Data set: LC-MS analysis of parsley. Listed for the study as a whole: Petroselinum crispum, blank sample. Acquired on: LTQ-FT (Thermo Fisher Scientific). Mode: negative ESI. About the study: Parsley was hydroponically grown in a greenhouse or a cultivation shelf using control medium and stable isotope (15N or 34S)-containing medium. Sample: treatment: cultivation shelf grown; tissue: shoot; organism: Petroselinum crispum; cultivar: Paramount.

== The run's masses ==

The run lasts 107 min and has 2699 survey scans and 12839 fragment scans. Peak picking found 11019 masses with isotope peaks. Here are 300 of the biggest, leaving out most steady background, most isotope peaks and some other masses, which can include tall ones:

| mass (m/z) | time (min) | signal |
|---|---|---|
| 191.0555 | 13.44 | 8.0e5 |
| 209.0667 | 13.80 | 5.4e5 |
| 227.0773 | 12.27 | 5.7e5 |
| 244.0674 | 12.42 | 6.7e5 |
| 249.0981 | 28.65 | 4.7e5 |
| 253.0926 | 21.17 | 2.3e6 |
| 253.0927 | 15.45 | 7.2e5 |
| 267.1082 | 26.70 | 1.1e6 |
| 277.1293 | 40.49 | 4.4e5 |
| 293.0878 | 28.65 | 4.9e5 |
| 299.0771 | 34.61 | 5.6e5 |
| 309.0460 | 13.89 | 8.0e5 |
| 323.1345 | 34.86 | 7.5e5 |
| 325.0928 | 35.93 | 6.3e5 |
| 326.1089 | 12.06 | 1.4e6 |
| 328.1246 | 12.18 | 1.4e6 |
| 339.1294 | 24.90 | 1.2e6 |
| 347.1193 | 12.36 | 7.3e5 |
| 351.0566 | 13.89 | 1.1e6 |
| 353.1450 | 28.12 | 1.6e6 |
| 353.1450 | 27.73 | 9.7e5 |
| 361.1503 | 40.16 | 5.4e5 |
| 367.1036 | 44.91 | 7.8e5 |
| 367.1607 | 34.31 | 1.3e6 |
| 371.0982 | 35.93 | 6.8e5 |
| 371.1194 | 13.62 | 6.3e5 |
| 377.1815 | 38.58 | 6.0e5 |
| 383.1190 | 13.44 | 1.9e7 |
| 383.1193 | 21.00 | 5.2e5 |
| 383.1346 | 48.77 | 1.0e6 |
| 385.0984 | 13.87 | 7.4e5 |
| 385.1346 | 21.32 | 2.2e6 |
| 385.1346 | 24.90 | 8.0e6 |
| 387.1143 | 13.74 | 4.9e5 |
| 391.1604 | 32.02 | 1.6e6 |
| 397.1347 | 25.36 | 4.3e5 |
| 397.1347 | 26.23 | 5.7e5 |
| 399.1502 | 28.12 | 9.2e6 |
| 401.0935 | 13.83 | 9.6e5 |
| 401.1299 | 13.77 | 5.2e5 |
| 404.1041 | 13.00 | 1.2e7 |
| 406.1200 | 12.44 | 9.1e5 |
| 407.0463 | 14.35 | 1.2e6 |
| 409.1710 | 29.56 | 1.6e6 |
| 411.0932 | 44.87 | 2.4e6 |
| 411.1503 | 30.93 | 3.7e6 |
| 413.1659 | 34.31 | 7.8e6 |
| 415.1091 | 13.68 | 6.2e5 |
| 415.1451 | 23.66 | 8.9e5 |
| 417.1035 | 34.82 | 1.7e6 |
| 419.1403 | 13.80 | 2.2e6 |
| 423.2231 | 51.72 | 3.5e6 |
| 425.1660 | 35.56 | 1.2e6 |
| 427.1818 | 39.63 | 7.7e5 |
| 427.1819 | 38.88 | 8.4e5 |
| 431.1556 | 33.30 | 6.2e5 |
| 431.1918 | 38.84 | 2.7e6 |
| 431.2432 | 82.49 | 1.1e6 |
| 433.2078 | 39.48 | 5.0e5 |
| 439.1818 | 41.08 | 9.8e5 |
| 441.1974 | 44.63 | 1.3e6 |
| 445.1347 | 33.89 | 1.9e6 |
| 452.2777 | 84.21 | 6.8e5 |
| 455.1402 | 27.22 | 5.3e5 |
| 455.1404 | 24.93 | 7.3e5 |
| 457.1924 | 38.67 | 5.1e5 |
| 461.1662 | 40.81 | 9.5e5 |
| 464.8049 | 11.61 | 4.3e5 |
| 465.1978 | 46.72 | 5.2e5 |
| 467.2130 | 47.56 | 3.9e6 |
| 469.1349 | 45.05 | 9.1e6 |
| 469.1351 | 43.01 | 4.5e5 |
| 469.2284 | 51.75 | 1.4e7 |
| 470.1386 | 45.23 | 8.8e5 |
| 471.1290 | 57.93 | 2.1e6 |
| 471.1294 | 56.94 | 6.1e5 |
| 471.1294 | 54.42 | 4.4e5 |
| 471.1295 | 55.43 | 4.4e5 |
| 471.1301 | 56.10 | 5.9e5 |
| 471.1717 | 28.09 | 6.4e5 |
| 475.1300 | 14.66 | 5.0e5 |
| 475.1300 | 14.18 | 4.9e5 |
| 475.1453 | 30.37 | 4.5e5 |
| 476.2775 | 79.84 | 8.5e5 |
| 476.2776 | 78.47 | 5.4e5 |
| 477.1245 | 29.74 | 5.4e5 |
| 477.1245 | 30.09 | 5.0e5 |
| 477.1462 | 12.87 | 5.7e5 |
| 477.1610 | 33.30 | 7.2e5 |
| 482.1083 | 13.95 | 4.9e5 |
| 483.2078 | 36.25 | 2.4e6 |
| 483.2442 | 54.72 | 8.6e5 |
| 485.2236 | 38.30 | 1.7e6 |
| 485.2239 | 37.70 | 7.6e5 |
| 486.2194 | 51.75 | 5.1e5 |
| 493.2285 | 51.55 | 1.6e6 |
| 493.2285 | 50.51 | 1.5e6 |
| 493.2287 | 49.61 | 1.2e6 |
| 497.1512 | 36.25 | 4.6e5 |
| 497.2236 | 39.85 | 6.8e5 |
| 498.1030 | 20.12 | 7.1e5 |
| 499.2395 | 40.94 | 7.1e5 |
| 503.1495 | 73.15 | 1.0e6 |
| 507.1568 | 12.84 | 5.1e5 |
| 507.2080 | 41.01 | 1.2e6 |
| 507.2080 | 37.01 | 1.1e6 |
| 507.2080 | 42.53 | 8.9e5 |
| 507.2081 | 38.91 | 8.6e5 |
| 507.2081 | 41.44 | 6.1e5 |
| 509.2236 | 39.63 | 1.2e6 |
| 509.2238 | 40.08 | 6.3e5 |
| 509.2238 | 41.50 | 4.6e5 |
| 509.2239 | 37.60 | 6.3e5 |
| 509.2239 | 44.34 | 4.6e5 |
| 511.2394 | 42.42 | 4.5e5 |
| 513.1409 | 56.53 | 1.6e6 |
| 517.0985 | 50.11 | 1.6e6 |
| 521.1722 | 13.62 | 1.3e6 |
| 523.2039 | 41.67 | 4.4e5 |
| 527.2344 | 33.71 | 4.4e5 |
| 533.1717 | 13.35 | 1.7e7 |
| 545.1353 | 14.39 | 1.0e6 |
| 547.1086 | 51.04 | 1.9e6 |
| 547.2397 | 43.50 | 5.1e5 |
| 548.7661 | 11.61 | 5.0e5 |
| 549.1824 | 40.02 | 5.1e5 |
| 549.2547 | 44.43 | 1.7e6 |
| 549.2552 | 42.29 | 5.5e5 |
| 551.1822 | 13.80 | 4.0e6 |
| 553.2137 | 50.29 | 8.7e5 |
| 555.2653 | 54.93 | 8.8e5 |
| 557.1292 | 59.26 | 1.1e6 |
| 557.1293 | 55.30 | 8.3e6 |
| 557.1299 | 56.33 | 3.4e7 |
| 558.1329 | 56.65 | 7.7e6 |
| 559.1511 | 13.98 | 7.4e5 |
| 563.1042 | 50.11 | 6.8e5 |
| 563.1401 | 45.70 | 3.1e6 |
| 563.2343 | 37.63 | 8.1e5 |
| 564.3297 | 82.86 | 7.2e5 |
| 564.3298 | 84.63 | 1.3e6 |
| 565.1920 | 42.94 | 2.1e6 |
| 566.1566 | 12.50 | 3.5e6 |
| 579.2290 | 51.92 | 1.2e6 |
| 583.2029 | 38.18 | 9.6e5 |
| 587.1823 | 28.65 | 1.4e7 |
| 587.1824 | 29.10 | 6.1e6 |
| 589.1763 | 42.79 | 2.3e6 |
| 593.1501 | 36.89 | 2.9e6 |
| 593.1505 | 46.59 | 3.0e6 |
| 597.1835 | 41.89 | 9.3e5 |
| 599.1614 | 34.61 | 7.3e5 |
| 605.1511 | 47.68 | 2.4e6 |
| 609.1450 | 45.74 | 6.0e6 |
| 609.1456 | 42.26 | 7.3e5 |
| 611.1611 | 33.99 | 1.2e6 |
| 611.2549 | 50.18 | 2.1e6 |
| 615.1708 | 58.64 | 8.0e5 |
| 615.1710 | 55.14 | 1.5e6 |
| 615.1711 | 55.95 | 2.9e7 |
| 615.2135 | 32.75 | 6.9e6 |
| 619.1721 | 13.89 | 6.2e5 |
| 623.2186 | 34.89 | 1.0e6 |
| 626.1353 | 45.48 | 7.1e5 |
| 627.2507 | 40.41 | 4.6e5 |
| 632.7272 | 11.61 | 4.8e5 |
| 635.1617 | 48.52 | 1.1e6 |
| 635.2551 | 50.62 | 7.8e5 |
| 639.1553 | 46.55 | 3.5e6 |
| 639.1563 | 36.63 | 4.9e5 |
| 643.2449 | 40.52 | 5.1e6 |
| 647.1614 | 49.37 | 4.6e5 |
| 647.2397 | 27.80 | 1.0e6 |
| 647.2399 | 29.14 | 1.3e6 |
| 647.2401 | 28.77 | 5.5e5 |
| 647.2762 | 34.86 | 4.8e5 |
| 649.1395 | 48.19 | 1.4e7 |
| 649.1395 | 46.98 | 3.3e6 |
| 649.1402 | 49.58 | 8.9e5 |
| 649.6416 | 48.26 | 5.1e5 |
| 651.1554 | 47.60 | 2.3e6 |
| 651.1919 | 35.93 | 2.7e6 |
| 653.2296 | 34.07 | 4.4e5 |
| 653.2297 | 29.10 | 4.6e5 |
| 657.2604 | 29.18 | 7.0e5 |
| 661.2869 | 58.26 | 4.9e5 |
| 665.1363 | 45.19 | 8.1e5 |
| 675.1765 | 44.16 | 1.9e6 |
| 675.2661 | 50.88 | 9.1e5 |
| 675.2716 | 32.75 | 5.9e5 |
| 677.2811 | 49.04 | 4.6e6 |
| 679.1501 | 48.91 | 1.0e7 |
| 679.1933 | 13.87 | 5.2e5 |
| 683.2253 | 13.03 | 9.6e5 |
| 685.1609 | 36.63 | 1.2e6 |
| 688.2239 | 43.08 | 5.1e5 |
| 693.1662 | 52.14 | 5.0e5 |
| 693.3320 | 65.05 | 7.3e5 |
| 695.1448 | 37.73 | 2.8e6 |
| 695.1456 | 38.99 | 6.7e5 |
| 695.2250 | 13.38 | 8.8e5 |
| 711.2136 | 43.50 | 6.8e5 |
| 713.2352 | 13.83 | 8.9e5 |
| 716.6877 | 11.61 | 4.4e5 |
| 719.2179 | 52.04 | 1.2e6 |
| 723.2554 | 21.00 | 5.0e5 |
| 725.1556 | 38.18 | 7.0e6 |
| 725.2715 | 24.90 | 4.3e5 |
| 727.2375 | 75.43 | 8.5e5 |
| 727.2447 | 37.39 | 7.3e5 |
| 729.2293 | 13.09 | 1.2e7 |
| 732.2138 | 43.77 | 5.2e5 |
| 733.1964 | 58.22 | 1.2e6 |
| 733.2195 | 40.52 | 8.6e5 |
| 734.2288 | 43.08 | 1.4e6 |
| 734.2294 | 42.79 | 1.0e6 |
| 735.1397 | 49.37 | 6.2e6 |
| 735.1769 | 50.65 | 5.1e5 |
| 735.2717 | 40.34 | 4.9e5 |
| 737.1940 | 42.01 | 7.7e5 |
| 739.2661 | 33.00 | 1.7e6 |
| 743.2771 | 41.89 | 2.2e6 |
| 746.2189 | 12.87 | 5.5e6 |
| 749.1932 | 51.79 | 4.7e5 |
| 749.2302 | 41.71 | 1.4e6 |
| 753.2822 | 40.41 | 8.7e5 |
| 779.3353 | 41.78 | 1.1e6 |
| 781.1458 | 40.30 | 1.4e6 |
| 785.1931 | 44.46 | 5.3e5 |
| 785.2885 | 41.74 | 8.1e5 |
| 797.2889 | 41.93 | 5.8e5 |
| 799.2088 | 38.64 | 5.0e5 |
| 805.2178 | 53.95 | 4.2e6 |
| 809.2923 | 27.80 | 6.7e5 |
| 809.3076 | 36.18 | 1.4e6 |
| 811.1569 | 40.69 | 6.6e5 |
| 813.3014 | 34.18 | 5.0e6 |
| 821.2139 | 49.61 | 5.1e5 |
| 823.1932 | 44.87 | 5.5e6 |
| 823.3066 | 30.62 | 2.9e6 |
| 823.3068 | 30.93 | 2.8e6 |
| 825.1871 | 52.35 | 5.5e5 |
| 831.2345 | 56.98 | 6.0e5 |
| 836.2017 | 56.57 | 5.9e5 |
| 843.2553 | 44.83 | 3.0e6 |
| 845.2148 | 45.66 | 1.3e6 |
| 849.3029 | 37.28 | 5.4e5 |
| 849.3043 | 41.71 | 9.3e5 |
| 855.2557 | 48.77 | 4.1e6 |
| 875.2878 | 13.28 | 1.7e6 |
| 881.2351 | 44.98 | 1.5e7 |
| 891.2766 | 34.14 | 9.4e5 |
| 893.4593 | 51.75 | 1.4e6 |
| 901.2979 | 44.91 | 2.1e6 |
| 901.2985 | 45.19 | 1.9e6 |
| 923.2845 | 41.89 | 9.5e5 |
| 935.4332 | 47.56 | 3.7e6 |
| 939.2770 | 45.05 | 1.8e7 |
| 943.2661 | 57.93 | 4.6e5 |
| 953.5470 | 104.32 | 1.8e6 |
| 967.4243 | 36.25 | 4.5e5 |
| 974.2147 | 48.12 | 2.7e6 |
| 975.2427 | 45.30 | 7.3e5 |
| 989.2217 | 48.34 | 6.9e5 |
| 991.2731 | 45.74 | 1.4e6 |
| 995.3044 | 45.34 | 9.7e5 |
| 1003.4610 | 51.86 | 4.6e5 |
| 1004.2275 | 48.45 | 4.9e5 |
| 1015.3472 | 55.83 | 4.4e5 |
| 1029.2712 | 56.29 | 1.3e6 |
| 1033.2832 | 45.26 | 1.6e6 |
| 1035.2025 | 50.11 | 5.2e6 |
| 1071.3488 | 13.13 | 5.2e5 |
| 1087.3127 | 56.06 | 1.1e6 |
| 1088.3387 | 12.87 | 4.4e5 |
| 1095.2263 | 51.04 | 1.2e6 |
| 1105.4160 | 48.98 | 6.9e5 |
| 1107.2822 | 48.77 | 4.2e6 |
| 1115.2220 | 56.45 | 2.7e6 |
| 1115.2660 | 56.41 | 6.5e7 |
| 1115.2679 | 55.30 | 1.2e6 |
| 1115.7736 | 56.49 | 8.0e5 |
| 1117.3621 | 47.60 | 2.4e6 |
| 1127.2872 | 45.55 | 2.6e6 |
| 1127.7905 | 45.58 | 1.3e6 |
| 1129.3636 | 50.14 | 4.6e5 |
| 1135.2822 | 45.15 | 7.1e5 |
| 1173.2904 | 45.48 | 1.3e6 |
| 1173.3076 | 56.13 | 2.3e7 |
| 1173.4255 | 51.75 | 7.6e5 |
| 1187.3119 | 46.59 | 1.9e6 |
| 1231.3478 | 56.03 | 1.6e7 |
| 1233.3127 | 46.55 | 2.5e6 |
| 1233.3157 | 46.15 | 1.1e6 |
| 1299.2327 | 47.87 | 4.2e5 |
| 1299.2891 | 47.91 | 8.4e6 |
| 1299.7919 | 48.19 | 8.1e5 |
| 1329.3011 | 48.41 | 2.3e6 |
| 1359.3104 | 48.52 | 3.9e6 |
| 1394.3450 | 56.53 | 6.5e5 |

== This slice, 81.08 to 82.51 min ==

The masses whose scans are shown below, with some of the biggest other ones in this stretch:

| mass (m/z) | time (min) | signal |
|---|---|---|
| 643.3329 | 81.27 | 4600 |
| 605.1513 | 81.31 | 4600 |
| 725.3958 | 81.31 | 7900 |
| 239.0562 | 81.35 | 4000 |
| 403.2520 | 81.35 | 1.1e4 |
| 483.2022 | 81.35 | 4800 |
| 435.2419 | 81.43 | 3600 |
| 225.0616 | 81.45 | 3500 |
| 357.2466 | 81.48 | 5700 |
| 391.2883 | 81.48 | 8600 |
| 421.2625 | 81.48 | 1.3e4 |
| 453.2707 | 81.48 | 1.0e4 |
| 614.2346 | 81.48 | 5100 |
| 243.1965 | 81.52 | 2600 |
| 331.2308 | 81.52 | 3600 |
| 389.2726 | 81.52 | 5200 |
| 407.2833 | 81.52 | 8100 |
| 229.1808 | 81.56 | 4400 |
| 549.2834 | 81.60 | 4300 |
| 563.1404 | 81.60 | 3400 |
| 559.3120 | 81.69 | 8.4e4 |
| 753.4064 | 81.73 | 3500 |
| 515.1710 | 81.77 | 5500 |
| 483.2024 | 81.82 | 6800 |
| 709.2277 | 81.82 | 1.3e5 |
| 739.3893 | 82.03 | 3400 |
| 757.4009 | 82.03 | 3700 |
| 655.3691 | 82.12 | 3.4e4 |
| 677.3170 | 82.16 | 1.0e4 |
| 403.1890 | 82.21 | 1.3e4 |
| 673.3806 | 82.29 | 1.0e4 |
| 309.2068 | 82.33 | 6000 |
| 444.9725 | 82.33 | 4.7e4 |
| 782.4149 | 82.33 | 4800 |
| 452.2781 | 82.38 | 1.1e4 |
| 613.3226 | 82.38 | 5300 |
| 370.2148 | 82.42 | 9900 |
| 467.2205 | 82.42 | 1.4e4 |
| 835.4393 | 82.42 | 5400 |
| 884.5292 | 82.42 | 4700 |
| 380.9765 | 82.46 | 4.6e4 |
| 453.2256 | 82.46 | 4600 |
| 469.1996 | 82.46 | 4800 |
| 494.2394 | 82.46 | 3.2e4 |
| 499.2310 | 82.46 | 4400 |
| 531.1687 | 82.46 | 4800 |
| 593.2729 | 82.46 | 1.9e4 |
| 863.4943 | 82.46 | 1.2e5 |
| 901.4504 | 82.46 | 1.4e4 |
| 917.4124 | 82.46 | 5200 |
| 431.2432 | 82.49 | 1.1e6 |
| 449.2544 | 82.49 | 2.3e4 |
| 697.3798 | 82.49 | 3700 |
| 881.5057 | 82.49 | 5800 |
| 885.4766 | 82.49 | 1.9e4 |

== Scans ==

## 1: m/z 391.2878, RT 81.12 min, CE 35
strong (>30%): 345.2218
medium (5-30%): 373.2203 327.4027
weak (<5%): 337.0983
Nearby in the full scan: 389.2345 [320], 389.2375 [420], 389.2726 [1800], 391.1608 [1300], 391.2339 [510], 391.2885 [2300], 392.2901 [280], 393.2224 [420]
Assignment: Ranked ion formulas (unconfirmed): C25H35N4-, score 0.14.

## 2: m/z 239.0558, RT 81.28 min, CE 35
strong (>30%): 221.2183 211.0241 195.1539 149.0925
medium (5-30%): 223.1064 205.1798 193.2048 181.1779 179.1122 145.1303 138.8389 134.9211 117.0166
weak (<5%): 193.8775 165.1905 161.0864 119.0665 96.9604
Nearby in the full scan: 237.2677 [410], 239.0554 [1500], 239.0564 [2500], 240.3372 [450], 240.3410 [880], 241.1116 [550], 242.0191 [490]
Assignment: Ion formula probably C11H11O6-. This scan alone may not settle the call. Some main peaks are unassigned, so the spectrum may be mixed.

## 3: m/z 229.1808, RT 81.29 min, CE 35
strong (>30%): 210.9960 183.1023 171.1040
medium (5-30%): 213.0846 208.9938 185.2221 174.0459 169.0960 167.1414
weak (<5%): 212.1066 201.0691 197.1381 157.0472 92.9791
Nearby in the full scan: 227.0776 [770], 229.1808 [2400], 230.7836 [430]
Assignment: Ion formula probably C13H25O3-. This scan alone may not settle the call. Some main peaks are unassigned, so the spectrum may be mixed.

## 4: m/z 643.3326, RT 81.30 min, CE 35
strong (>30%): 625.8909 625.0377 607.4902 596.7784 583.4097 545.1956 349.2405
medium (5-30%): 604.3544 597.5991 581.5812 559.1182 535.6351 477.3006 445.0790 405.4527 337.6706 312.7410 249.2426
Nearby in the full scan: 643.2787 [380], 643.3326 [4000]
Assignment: Ion formula probably C32H51O13-. Some main peaks are unassigned, so the spectrum may be mixed.

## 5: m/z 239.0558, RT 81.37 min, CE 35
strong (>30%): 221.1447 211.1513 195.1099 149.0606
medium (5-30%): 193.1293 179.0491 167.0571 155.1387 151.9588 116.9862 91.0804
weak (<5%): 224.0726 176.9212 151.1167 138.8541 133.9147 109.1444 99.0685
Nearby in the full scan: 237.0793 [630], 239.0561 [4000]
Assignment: Ion formula probably C11H11O6-. Some main peaks are unassigned, so the spectrum may be mixed.

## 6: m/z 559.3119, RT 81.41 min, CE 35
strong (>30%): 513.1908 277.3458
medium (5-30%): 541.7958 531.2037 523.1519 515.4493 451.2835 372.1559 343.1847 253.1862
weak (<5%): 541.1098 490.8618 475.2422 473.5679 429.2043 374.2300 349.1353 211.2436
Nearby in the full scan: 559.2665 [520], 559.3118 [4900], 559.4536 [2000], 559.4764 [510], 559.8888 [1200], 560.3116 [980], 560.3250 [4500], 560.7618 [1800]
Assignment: Ion formula probably C28H47O11-. This scan alone may not settle the call. Some main peaks are unassigned, so the spectrum may be mixed.

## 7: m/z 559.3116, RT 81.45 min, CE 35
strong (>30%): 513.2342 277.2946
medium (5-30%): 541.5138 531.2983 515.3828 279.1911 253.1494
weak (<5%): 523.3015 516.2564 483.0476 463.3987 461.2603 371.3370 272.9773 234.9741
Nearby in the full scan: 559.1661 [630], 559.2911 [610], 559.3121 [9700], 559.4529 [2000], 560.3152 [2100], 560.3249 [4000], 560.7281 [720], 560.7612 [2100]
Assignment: Ion formula probably C28H47O11-. This scan alone may not settle the call. Some main peaks are unassigned, so the spectrum may be mixed.

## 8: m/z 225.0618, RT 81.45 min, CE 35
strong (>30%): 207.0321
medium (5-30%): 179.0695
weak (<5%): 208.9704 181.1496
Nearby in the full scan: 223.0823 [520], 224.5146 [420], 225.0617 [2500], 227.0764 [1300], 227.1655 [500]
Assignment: The ion is C7H13O8-. This scan alone may not settle the call. Some main peaks are unassigned, so the spectrum may be mixed.

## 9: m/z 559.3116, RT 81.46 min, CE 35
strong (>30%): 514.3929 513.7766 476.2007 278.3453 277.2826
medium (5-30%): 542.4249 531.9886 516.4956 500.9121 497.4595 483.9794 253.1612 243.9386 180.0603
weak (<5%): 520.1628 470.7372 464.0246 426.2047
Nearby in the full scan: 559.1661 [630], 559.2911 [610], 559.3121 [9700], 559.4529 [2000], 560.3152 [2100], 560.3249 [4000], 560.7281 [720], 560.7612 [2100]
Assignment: Ion formula probably C28H47O11-. This scan alone may not settle the call. Some main peaks are unassigned, so the spectrum may be mixed.

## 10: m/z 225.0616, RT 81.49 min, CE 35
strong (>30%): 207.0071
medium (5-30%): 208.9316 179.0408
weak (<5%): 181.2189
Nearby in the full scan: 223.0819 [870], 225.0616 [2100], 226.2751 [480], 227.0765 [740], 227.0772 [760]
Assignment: The ion is C7H13O8-. This scan alone may not settle the call. Some main peaks are unassigned, so the spectrum may be mixed.

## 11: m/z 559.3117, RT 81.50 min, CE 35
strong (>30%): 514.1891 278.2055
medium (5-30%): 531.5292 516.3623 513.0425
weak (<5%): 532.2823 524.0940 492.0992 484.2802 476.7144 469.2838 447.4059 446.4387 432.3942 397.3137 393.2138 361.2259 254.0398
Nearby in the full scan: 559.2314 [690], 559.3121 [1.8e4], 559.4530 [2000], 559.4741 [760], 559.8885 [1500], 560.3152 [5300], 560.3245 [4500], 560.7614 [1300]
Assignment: Ion formula probably C28H47O11-. This scan alone may not settle the call. Some main peaks are unassigned, so the spectrum may be mixed.

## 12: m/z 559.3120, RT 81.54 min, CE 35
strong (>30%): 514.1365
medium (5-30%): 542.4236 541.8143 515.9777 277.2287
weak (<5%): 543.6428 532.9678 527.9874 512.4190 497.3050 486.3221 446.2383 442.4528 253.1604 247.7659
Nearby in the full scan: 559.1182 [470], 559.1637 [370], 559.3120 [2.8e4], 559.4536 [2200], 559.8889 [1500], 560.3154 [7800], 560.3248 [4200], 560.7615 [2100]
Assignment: Ion formula probably C28H47O11-. This scan alone may not settle the call. Some main peaks are unassigned, so the spectrum may be mixed.

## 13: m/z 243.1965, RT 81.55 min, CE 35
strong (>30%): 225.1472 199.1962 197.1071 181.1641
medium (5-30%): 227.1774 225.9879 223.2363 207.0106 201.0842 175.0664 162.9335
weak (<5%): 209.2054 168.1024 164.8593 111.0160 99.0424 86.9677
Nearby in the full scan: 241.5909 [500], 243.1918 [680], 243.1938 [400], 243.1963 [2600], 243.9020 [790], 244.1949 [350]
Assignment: Ion formula probably C14H27O3-. Some main peaks are unassigned, so the spectrum may be mixed.

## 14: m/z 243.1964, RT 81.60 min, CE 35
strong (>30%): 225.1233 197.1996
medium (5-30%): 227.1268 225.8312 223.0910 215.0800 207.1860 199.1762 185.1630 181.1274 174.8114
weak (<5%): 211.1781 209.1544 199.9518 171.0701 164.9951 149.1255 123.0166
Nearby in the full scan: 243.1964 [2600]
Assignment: Ion formula probably C14H27O3-. Some main peaks are unassigned, so the spectrum may be mixed.

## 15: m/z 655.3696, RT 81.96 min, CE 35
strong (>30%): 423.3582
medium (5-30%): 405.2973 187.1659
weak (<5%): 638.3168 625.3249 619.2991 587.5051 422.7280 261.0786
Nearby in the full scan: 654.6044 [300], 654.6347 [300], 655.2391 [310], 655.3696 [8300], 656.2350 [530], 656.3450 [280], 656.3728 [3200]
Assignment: Ion formula probably C34H55O12-. This scan alone may not settle the call. Some main peaks are unassigned, so the spectrum may be mixed.

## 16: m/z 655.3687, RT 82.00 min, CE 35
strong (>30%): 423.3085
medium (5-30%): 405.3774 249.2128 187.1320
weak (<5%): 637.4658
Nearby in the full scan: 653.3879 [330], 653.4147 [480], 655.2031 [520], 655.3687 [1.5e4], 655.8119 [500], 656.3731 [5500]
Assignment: Ion formula probably C34H55O12-. This scan alone may not settle the call.

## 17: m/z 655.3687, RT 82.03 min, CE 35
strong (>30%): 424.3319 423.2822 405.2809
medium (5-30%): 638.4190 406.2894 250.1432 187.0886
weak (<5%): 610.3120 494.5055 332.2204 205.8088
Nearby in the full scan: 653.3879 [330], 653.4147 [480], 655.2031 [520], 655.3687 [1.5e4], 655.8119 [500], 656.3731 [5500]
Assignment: Ion formula probably C34H55O12-. This scan alone may not settle the call.

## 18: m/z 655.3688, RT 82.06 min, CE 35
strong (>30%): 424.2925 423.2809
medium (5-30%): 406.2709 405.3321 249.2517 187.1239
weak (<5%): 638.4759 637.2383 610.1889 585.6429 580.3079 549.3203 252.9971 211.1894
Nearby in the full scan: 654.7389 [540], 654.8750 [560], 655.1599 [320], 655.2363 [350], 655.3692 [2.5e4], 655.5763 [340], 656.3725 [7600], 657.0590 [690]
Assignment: Ion formula probably C34H55O12-. This scan alone may not settle the call.

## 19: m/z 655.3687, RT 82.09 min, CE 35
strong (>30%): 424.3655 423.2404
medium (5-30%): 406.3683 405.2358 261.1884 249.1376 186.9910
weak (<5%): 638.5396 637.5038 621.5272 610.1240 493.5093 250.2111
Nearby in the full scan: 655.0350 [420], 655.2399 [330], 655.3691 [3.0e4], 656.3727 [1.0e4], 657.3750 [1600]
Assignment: Ion formula probably C34H55O12-. This scan alone may not settle the call.
Peaks:
423.2404 C23H35O7-

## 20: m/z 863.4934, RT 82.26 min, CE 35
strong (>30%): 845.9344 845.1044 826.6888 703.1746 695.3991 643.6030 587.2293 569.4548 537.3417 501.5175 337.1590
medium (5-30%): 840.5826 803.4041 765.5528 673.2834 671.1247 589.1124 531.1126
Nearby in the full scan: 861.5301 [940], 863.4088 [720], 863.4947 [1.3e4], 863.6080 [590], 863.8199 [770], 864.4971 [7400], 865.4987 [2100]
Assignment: Ion formula probably C50H71O12-. This ion alone may not settle the call. Some main peaks are unassigned, so the spectrum may be mixed.

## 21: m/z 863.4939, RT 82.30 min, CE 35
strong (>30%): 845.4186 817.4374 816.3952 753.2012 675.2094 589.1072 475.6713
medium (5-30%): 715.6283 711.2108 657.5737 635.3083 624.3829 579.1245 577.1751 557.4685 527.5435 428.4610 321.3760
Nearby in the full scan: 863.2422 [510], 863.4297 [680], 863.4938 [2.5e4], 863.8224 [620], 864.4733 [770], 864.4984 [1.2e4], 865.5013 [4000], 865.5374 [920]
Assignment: Ion formula probably C50H71O12-. This ion alone may not settle the call. Some main peaks are unassigned, so the spectrum may be mixed.

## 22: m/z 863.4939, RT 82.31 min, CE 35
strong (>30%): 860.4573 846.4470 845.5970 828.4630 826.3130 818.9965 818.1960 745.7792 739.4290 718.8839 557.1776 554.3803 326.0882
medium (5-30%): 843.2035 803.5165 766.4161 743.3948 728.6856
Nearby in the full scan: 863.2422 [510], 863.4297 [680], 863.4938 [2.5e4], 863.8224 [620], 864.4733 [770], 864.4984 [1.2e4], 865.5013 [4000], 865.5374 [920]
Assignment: Ion formula probably C50H71O12-. This ion alone may not settle the call. Some main peaks are unassigned, so the spectrum may be mixed.

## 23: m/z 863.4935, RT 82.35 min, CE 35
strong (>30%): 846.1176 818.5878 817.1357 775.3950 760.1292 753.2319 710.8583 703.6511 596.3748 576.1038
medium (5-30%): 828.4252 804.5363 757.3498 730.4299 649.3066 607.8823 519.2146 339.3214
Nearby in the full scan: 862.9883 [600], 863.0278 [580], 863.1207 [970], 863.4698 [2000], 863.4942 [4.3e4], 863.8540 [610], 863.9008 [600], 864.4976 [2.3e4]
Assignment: Ion formula probably C50H71O12-. This ion alone may not settle the call. Some main peaks are unassigned, so the spectrum may be mixed.

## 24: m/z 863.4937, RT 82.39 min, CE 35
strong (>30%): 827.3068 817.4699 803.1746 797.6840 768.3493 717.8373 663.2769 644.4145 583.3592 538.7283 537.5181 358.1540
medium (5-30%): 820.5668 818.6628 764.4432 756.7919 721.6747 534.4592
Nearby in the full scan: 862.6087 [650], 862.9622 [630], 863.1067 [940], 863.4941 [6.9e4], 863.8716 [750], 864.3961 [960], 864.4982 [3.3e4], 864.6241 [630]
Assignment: Ion formula probably C50H71O12-. This ion alone may not settle the call. Some main peaks are unassigned, so the spectrum may be mixed.

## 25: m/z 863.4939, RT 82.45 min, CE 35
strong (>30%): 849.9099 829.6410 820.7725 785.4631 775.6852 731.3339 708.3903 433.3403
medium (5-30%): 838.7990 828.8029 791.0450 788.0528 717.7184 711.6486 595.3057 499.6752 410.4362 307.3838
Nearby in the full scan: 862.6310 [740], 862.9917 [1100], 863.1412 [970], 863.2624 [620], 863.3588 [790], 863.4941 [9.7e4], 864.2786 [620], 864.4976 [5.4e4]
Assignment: Ion formula probably C50H71O12-. This ion alone may not settle the call. Some main peaks are unassigned, so the spectrum may be mixed.

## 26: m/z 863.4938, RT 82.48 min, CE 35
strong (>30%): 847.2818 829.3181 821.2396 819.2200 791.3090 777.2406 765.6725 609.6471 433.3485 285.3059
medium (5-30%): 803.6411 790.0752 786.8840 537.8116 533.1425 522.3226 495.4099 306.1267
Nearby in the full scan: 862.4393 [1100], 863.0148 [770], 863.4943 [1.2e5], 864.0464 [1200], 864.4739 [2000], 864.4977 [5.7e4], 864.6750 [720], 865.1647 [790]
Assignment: Ion formula probably C50H71O12-. This ion alone may not settle the call. Some main peaks are unassigned, so the spectrum may be mixed.

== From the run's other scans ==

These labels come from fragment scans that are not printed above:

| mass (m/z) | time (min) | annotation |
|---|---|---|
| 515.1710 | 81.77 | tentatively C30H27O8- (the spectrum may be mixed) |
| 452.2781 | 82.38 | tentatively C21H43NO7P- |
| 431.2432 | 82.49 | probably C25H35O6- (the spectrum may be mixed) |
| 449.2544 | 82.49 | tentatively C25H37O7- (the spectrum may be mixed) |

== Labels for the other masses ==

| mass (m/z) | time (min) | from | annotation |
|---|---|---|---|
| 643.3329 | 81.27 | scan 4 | tentatively C32H51O13- (the spectrum may be mixed) |
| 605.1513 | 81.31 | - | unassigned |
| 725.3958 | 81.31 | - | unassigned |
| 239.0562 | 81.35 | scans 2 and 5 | tentatively C11H11O6- (the spectrum may be mixed) |
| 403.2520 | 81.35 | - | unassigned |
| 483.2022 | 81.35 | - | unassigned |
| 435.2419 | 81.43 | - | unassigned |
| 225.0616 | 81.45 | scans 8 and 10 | probably C7H13O8- (the spectrum may be mixed) |
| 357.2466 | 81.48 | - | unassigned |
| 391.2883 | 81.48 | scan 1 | unassigned |
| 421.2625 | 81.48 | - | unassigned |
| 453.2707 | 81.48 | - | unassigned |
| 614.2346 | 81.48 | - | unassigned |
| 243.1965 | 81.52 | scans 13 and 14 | tentatively C14H27O3- (the spectrum may be mixed) |
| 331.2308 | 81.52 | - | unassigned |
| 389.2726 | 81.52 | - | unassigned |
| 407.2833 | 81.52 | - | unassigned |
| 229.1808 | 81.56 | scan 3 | tentatively C13H25O3- (the spectrum may be mixed) |
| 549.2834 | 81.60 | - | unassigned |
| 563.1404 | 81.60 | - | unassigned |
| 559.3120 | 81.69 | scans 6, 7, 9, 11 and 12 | tentatively C28H47O11- (the spectrum may be mixed) |
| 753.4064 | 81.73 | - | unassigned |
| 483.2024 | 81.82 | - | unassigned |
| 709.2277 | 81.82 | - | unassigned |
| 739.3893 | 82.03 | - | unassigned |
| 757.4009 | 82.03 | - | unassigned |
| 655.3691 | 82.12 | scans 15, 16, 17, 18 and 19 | tentatively C34H55O12- (the spectrum may be mixed) |
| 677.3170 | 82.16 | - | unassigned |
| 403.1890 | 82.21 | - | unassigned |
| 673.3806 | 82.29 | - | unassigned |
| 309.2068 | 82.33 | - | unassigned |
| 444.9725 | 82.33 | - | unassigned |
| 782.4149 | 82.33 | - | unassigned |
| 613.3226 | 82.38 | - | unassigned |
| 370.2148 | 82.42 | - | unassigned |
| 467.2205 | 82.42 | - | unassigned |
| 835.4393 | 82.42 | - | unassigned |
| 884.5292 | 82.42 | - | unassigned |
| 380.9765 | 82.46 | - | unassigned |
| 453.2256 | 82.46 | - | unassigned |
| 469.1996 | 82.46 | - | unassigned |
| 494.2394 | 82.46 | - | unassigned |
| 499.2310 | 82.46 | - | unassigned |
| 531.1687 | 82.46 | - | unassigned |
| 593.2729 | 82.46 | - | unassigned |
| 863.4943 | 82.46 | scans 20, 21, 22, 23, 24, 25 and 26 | tentatively C50H71O12- (the spectrum may be mixed) |
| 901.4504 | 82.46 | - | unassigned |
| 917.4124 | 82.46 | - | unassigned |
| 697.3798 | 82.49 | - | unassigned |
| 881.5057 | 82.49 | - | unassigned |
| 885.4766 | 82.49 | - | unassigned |